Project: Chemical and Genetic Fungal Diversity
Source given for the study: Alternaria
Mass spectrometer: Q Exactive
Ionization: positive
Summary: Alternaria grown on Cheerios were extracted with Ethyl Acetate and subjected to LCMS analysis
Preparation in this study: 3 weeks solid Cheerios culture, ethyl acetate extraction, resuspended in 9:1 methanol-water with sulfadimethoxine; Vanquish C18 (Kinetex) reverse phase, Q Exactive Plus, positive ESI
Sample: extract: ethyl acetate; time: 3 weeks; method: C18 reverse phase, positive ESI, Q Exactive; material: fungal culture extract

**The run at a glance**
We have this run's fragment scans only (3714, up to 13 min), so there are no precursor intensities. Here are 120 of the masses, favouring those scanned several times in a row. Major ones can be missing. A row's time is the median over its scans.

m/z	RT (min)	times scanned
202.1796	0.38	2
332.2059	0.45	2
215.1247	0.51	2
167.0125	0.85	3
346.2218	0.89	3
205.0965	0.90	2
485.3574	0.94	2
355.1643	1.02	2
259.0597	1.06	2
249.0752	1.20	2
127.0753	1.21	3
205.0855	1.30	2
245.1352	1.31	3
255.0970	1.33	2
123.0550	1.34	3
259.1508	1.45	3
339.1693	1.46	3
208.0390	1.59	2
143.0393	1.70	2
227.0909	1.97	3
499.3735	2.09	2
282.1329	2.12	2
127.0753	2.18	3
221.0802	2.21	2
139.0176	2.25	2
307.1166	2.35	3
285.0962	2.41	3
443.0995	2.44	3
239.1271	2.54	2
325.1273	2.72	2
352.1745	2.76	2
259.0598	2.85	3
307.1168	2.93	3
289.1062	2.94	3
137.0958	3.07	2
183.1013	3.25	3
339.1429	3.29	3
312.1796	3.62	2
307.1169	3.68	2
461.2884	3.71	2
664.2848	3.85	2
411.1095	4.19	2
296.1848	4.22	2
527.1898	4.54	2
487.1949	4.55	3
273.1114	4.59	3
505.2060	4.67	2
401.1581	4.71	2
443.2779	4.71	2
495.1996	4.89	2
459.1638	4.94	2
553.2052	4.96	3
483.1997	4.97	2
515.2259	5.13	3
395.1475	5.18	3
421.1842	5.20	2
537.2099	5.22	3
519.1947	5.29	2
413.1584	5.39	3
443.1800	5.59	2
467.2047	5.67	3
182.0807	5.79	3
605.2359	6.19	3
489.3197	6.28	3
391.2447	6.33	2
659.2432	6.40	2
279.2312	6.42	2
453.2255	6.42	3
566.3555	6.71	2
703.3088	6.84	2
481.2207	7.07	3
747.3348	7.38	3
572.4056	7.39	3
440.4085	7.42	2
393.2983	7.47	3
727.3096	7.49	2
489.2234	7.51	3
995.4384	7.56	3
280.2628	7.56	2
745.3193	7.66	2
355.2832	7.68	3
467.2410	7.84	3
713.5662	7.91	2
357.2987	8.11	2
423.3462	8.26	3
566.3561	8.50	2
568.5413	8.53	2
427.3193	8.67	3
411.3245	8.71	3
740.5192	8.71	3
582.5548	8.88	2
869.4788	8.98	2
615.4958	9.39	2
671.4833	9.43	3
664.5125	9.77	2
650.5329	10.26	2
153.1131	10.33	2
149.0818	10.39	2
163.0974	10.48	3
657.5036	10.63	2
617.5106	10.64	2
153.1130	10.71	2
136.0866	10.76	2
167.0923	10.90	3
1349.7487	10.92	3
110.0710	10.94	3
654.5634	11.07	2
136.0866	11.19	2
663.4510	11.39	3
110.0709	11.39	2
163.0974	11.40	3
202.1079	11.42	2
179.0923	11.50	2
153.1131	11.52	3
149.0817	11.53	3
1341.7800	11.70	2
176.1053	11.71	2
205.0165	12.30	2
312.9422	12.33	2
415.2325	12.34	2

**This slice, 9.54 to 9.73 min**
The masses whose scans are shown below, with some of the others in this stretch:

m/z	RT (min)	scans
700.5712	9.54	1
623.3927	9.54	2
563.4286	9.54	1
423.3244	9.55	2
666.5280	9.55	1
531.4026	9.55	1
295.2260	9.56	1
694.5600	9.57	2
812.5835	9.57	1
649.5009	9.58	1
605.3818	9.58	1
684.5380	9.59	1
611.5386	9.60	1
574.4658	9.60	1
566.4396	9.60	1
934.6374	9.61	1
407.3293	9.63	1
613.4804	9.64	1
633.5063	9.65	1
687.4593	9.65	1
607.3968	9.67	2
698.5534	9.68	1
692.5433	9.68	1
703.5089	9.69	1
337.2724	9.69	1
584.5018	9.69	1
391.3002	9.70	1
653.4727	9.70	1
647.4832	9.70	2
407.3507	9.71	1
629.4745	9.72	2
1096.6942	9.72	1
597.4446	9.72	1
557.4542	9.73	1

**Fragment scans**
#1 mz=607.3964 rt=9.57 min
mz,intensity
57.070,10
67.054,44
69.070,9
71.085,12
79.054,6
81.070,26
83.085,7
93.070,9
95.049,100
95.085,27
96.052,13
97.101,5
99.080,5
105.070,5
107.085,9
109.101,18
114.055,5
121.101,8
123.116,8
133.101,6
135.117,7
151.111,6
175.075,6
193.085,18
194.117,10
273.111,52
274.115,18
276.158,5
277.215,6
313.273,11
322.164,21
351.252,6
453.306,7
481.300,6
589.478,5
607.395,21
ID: Tentative composition C38H55O6+. Confidence 0.70.

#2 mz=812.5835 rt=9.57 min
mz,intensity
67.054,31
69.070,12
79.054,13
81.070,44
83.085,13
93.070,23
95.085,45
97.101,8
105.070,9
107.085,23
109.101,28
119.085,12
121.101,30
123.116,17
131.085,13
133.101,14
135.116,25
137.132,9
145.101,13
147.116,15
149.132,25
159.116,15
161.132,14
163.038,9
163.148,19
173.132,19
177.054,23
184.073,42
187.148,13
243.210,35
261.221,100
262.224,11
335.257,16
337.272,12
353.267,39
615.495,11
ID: Low-mass fragments fit 121.101 C9H13+, 109.101 C8H13+, 95.085 C7H11+, 81.070 C6H9+, 67.054 C5H7+.

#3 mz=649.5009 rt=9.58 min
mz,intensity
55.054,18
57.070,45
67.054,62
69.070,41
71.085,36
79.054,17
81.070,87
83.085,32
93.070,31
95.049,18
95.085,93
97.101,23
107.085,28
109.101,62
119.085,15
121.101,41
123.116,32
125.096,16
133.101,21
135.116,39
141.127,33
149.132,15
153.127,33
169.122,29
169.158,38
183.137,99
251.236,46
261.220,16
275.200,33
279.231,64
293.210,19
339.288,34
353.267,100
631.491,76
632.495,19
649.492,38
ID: Mass differences fit H2O to 631.491. Tentative composition C39H69O7+. Confidence 0.78.

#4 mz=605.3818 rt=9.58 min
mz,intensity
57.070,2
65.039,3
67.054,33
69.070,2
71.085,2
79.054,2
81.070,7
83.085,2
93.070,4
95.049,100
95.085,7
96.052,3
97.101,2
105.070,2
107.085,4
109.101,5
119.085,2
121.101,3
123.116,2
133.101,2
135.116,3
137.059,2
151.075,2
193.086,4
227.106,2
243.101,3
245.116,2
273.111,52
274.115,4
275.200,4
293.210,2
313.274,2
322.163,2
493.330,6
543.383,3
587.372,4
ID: The ion is C38H53O6+. Confidence 0.98.

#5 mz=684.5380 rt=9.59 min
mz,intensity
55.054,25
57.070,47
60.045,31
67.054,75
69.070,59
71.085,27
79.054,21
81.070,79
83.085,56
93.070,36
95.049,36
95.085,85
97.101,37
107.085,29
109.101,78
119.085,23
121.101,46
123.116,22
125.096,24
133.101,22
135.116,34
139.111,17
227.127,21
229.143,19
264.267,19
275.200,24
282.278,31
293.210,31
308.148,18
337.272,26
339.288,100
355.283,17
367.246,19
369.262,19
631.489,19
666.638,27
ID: Tentative composition C39H74NO8+. Confidence 0.68.

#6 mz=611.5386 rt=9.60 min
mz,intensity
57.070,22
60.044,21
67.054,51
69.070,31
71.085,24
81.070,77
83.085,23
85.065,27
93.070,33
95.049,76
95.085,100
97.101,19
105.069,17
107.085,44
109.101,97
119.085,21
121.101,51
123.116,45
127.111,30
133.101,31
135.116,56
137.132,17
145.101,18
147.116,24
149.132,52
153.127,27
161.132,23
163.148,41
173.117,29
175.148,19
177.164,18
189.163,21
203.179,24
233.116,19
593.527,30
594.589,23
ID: Ion C41H71O3+; neutral C41H70O3, RDBE 7; structure open.

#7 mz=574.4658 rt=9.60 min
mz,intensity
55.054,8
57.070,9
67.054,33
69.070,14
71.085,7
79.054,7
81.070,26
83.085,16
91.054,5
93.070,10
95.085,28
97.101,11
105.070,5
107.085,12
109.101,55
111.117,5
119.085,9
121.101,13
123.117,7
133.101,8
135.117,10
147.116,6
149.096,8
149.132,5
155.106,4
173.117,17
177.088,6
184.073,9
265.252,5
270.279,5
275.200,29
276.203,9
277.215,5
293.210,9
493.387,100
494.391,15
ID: Low-mass fragments fit 173.117 C9H17O3+, 109.101 C8H13+, 95.085 C7H11+, 81.070 C6H9+, 67.054 C5H7+. Ranked ion formulas (unconfirmed): C32H64NO7+ 0.83.

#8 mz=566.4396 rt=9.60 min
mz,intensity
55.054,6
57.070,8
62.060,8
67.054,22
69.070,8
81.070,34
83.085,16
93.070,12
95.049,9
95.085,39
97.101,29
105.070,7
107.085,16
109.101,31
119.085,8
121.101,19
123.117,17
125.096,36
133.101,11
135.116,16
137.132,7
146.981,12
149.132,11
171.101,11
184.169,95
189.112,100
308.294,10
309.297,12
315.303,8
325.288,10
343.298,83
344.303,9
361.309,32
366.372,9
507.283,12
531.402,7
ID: Tentative composition C33H60NO6+. Confidence 0.82.

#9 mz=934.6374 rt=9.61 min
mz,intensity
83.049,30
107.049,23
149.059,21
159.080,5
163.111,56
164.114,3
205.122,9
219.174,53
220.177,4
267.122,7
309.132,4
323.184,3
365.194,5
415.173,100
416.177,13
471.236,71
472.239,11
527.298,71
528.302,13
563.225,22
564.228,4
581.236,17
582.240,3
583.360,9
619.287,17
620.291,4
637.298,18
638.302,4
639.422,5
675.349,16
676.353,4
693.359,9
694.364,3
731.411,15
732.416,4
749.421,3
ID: Likely CC(C)(C)c1cc(CCC(=O)OCC(CO)(COC(=O)CCc2cc(C(C)(C)C)c(O)c(C(C)(C)C)c2)COC(=O)CCc2cc(C(C)(C)C)c(O)c(C(C)(C)C)c2)cc(C(C)(C)C)c1O (C56H84O10, [M+NH4]+). Confidence 0.75.
Structure candidates for C56H84O10 [M+NH4]+, most likely first:
  CC(C)(C)c1cc(CCC(=O)OCC(CO)(COC(=O)CCc2cc(C(C)(C)C)c(O)c(C(C)(C)C)c2)COC(=O)CCc2cc(C(C)(C)C)c(O)c(C(C)(C)C)c2)cc(C(C)(C)C)c1O, p=75%
  something else, p=25%

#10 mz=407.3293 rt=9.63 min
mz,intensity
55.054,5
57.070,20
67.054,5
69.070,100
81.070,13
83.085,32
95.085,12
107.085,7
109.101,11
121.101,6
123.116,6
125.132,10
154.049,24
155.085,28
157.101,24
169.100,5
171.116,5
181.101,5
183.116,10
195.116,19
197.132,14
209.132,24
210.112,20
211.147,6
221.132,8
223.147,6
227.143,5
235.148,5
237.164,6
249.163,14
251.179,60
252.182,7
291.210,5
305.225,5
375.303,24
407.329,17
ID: Mass differences fit CH4O to 375.303. Tentative composition C29H43O+. Confidence 0.59.
Structure candidates for C29H46O3 [M+H-2H2O]+, most likely first:
  COC1C=C2C(=CCC3(C)C2CCC3C(C)C=CC(C)C(C)C)C2(C)CCC(O)CC12O, p=17%
  something else, p=83%

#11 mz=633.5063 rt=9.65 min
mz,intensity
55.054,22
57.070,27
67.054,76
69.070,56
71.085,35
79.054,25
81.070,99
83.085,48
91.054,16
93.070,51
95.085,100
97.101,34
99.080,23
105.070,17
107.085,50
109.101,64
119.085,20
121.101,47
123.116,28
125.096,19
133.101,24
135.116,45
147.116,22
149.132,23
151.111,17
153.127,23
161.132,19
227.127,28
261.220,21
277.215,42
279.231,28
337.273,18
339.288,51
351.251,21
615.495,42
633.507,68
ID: Mass differences fit H2O to 615.495. Tentative composition C39H69O6+.

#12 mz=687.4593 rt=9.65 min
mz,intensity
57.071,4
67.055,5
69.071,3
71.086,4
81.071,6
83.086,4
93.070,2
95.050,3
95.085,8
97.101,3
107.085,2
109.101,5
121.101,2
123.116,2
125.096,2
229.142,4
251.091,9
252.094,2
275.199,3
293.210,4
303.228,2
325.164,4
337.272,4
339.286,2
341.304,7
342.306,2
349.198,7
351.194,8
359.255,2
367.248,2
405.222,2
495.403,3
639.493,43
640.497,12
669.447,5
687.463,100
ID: Low-mass fragments fit 125.096 C8H13O+, 109.101 C8H13+, 97.101 C7H13+, 95.085 C7H11+, 93.070 C7H9+.

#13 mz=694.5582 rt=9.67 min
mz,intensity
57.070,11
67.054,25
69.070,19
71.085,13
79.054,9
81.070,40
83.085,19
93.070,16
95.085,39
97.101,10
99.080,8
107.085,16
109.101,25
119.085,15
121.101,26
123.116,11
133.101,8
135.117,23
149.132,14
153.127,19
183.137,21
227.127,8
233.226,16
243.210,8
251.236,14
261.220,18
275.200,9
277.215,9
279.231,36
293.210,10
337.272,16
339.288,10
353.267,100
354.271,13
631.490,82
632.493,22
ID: Low-mass fragments fit 121.101 C9H13+, 109.101 C8H13+, 95.085 C7H11+, 81.070 C6H9+, 67.054 C5H7+. Ranked ion formulas (unconfirmed): C41H76NO7+ 0.57. The first would be C41H75NO7 as [M+H]+.

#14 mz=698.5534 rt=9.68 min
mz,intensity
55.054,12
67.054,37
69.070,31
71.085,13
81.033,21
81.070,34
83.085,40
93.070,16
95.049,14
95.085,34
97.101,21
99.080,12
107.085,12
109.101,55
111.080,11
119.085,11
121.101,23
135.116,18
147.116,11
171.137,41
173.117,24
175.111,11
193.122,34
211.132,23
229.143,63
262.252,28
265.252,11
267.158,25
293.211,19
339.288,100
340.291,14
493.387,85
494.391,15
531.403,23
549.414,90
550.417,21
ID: Likely formula C40H75NO8 ([M+H]+, ion C40H76NO8+). This scan alone may not settle the call. Confidence 0.84.

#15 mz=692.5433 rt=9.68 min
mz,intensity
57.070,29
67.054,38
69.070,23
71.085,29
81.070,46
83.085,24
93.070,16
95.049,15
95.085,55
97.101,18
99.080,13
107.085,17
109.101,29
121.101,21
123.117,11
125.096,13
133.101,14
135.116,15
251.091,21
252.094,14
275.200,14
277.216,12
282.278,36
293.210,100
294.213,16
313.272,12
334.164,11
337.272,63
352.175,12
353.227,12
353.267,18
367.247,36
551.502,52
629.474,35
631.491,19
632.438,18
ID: Low-mass fragments fit 109.101 C8H13+, 95.085 C7H11+, 81.070 C6H9+, 71.085 C5H11+, 67.054 C5H7+. Ranked ion formulas (unconfirmed): C41H74NO7+ 0.83. The first would be C41H73NO7 as [M+H]+.

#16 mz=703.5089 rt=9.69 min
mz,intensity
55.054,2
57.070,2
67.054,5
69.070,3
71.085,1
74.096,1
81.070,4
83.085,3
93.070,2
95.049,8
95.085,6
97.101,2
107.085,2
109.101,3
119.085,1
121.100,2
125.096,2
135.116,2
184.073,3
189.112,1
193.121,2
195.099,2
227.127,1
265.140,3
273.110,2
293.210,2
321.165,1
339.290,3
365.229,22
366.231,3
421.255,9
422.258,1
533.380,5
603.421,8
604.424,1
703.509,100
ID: Tentative composition C40H72NaO8+. This ion alone may not settle the call. Confidence 0.79.

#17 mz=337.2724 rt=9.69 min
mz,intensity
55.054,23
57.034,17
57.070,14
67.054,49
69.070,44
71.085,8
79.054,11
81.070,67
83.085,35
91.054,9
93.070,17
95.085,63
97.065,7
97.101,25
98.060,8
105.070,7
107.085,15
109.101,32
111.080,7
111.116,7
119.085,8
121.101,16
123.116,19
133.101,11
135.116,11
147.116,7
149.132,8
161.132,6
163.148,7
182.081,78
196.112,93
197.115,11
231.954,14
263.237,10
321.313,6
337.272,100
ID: The ion is C21H37O3+. Confidence 0.93.

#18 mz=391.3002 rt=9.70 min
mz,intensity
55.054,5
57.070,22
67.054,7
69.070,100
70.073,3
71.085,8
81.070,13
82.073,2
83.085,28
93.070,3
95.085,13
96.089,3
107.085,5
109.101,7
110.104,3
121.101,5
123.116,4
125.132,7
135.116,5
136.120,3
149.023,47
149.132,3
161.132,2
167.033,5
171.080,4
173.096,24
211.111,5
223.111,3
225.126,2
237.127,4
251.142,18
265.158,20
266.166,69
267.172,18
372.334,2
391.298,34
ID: Low-mass fragments fit 95.085 C7H11+, 83.085 C6H11+, 81.070 C6H9+, 69.070 C5H9+, 57.070 C4H9+.

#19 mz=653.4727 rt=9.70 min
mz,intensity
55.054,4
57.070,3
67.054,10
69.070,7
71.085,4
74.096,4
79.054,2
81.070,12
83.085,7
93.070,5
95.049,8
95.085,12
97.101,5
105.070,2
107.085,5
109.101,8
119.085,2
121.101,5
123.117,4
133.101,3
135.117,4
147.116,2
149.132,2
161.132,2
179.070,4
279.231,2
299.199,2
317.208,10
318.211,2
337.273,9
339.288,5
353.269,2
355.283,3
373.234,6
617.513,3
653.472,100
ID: Tentative composition C39H66NaO6+.

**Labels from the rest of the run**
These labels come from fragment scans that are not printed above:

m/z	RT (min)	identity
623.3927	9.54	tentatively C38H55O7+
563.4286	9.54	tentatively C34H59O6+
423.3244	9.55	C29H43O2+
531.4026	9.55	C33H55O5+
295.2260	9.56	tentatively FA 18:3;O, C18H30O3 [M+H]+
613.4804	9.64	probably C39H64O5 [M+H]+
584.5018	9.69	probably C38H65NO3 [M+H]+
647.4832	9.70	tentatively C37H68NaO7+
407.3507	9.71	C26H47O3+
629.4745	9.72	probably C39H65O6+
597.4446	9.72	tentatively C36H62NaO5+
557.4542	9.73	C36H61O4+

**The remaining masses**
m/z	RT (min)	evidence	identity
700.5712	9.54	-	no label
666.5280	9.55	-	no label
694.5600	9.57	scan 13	no label
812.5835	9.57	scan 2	no label
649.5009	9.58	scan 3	tentatively C39H69O7+
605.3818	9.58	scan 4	C38H53O6+
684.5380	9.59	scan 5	tentatively C39H74NO8+
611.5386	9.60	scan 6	C41H71O3+
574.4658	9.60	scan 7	no label
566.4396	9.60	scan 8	tentatively C33H60NO6+
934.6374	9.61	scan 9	likely CC(C)(C)c1cc(CCC(=O)OCC(CO)(COC(=O)CCc2cc(C(C)(C)C)c(O)c(C(C)(C)C)c2)COC(=O)CCc2cc(C(C)(C)C)c(O)c(C(C)(C)C)c2)cc(C(C)(C)C)c1O, C56H84O10 [M+NH4]+, usually a lab contaminant
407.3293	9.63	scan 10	tentatively C29H43O+
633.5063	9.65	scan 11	tentatively C39H69O6+
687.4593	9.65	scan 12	no label
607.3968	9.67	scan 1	tentatively C38H55O6+
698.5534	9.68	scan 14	probably C40H75NO8 [M+H]+
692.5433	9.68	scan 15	no label
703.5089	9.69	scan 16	tentatively C40H72NaO8+
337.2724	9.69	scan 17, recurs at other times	C21H37O3+ (perhaps background, or a peak's tail)
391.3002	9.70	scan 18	no label
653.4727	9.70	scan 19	tentatively C39H66NaO6+
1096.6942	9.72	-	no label